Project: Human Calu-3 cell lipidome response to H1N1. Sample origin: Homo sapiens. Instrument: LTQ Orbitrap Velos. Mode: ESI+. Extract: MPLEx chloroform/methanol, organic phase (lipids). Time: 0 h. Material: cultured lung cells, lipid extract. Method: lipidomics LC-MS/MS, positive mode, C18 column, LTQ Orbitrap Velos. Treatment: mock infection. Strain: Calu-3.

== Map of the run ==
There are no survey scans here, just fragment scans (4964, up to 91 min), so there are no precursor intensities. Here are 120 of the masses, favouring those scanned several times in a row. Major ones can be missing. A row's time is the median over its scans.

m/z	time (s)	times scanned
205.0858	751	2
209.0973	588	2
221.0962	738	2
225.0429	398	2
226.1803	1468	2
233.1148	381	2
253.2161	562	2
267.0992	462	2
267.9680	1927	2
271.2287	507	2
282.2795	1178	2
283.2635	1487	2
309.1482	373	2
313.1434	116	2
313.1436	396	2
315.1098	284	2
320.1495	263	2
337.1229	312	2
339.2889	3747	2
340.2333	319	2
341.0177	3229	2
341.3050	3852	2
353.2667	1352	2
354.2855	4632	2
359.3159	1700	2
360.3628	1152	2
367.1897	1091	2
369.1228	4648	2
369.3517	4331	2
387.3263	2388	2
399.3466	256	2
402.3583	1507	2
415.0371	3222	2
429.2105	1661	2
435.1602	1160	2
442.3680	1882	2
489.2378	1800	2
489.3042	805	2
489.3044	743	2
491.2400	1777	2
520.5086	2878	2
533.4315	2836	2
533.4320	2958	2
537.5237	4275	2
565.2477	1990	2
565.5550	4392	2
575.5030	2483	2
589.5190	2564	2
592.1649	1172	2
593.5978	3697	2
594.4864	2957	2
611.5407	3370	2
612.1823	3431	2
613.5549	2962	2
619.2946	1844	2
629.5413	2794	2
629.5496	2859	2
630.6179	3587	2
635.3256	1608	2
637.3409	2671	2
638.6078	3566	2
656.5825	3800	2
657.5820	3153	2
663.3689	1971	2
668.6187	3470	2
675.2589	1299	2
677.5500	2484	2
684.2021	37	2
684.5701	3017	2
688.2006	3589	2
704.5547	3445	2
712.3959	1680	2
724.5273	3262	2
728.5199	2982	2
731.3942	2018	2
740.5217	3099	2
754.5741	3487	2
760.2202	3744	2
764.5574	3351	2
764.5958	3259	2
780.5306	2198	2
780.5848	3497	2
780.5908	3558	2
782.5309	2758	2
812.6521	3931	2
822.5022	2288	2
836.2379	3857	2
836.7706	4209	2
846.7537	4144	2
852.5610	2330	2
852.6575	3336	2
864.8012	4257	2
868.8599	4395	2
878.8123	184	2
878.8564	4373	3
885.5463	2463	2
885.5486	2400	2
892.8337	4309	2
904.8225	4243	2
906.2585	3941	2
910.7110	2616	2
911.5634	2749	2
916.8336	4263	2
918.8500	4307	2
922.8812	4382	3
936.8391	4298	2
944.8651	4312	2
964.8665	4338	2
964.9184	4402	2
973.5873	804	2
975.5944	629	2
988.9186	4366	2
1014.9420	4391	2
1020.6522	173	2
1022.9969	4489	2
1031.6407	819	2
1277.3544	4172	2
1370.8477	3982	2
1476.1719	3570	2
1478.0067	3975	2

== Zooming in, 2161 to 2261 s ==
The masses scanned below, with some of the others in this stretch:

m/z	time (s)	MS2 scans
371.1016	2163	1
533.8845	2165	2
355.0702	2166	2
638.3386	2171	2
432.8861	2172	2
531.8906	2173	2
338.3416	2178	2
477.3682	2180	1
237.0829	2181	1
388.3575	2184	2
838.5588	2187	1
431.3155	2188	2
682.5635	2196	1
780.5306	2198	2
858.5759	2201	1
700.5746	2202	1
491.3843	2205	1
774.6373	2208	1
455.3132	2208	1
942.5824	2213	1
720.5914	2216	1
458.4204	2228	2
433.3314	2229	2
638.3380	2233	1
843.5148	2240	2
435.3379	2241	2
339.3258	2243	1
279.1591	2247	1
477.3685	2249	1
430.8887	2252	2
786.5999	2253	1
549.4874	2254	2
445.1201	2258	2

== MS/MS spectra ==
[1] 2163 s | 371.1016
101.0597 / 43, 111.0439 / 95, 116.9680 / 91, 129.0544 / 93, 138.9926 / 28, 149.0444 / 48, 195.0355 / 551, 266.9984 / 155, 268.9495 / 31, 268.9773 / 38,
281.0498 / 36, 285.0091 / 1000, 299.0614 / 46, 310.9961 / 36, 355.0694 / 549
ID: Likely siloxane background ion. Estimated probability 0.95.

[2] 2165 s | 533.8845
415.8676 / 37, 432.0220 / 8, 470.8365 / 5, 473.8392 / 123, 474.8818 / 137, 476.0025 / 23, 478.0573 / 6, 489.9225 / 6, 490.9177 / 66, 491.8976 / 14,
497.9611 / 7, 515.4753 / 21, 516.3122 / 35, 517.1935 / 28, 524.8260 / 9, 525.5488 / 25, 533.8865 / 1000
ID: Likely inorganic or metal-containing ion. Estimated probability 0.65.

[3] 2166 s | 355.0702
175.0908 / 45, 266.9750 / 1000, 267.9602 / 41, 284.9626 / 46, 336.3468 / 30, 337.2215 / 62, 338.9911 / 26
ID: Likely siloxane background ion. A better scan would help confirm this. Estimated probability 0.93.

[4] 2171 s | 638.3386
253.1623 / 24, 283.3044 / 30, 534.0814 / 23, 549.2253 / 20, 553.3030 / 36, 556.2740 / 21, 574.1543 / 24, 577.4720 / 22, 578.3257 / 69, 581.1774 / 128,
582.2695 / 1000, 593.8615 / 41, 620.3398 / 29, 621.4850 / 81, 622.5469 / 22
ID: Ion formula probably C33H54NO7P2+. This ion alone may not settle the call.

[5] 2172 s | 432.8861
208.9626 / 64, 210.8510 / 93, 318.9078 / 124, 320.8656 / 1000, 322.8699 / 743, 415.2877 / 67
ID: Likely inorganic or metal-containing ion. A better scan would help confirm this. Estimated probability 0.78.

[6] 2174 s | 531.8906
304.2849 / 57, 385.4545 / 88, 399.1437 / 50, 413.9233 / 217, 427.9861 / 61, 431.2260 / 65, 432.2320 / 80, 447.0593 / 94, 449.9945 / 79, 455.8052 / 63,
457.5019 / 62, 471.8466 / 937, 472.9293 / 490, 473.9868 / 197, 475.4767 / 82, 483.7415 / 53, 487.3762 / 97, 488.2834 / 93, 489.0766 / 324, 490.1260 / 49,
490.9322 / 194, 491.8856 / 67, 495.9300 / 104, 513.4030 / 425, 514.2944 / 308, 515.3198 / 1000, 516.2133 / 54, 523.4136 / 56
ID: Likely inorganic or metal-containing ion. A better scan would help confirm this. Estimated probability 0.78.

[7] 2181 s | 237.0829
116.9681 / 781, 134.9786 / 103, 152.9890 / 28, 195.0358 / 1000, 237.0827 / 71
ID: Likely inorganic or metal-containing ion. Estimated probability 0.93.

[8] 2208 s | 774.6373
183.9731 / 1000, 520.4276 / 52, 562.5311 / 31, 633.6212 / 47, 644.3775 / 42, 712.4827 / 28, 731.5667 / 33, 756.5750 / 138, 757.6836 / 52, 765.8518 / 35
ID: Ion formula probably C44H89NO7P+. Much of the strong signal is not assigned to this ion.

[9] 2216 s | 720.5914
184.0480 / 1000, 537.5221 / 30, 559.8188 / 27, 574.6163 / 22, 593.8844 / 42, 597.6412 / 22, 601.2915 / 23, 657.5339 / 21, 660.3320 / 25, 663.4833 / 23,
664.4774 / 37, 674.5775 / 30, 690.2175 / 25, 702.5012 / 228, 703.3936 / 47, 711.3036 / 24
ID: Ion formula probably C40H83NO7P+.

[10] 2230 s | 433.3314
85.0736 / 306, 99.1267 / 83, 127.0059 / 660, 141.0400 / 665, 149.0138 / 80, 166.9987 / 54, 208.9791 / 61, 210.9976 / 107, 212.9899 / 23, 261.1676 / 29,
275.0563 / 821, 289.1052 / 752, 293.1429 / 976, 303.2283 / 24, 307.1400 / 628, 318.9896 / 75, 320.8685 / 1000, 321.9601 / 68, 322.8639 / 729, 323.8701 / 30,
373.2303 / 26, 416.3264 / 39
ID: Ion formula probably C27H45O4+. A better scan would help confirm this. Much of the strong signal is not assigned to this ion.

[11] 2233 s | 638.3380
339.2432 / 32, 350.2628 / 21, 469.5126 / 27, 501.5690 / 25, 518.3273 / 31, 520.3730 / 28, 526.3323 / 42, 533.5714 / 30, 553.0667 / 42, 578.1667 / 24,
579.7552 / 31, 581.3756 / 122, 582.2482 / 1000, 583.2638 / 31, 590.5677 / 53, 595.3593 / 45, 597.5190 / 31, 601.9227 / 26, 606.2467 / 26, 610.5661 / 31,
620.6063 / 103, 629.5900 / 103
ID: Ion formula probably C33H54NO7P2+. This ion alone may not settle the call. Much of the strong signal is not assigned to this ion.

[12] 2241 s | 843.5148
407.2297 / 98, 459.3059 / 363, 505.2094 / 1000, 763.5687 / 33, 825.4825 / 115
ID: Ion formula probably C46H77NaO10P+. A better scan would help confirm this.

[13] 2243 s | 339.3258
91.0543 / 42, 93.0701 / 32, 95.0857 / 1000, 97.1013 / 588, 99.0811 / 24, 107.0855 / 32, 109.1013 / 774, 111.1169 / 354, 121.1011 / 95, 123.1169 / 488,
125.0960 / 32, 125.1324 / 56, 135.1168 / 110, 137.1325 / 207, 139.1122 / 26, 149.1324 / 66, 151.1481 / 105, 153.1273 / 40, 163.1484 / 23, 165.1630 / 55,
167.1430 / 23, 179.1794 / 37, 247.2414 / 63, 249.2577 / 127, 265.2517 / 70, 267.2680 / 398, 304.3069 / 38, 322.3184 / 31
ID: C22H43O2+; most likely C22H42O2 as [M+H]+. No structure assigned. Estimated probability 0.70.
Peak formulas, by exact mass:
- 267.2680 C18H35O+ (C4H8O lost)
- 265.2517 C18H33O+ (C4H10O lost)
- 249.2577 C18H33+ (C4H10O2 lost)
- 165.1630 C12H21+ (C10H22O2 lost)
- 151.1481 C11H19+ (C11H24O2 lost)
- 149.1324 C11H17+
- 137.1325 C10H17+
- 135.1168 C10H15+
- 125.1324 C9H17+
- 123.1169 C9H15+
- 121.1011 C9H13+
- 111.1169 C8H15+
- 109.1013 C8H13+
- 97.1013 C7H13+
- 95.0857 C7H11+
- 91.0543 C7H7+

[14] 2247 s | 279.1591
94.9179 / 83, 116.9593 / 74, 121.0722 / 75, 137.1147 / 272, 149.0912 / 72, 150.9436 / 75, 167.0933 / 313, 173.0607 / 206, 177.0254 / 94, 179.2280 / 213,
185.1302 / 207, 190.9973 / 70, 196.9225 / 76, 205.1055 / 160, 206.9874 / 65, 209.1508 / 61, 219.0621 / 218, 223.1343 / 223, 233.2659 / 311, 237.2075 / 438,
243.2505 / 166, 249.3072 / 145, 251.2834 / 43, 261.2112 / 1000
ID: Composition C16H23O4+; not identified further. A better scan would help confirm this.

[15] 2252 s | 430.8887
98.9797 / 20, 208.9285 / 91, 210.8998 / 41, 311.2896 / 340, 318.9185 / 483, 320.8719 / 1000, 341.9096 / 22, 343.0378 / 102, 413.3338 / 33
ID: Likely inorganic or metal-containing ion. Estimated probability 0.80.

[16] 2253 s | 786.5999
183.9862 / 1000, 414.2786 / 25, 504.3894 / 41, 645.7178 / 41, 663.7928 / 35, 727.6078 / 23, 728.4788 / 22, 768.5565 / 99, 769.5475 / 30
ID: Ion formula probably C44H85NO8P+.

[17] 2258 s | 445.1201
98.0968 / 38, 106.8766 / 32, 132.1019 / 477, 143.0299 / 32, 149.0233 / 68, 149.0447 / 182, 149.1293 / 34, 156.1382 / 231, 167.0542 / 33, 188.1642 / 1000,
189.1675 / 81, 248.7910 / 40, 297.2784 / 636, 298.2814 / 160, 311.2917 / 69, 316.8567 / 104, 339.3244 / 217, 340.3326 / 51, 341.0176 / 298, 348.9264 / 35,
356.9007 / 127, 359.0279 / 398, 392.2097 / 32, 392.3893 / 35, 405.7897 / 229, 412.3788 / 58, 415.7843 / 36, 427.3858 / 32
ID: Likely metal adduct ion. Estimated probability 0.96.

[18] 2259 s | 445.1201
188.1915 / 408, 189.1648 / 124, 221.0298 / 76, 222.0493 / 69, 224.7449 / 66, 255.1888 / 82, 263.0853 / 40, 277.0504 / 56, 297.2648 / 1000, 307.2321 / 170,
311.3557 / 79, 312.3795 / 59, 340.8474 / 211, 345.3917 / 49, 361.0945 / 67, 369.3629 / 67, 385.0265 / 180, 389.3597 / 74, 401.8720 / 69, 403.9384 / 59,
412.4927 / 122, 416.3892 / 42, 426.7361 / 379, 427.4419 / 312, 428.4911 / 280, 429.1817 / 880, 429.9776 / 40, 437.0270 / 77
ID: Likely metal adduct ion. A better scan would help confirm this. Estimated probability 0.94.

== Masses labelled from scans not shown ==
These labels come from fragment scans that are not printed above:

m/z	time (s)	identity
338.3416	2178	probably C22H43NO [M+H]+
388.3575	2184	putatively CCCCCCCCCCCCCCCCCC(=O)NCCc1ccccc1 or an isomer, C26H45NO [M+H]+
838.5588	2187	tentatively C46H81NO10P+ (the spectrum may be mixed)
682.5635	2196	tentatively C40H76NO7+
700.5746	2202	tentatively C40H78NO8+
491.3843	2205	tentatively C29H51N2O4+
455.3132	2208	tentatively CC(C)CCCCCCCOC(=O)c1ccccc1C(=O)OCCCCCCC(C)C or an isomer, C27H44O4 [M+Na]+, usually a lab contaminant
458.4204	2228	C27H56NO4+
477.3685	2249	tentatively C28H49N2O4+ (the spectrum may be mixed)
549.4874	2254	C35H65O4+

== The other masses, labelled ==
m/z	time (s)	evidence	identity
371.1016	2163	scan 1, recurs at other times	probably a siloxane background ion (perhaps background, or a peak's tail)
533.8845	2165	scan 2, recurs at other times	probably an inorganic or metal-containing ion (perhaps background, or a peak's tail)
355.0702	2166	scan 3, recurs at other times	probably a siloxane background ion (perhaps background, or a peak's tail)
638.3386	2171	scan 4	tentatively C33H54NO7P2+
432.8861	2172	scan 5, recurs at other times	probably an inorganic or metal-containing ion (perhaps background, or a peak's tail)
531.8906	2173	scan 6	probably an inorganic or metal-containing ion
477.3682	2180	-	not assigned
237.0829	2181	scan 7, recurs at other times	probably an inorganic or metal-containing ion (perhaps background, or a peak's tail)
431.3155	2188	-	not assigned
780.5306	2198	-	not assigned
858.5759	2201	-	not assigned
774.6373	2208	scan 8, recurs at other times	tentatively C44H89NO7P+ (the spectrum may be mixed) (perhaps background, or a peak's tail)
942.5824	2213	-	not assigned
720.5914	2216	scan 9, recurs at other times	tentatively C40H83NO7P+ (perhaps background, or a peak's tail)
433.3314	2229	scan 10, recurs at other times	tentatively C27H45O4+ (the spectrum may be mixed) (perhaps background, or a peak's tail)
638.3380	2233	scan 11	tentatively C33H54NO7P2+ (the spectrum may be mixed)
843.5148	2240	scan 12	tentatively C46H77NaO10P+
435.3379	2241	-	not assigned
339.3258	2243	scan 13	probably C22H42O2 [M+H]+
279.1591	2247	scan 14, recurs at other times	probably C16H23O4+ (perhaps background, or a peak's tail)
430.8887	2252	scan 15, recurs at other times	probably an inorganic or metal-containing ion (perhaps background, or a peak's tail)
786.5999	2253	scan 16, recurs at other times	tentatively C44H85NO8P+ (perhaps background, or a peak's tail)
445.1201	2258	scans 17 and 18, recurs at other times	probably a metal adduct ion (perhaps background, or a peak's tail)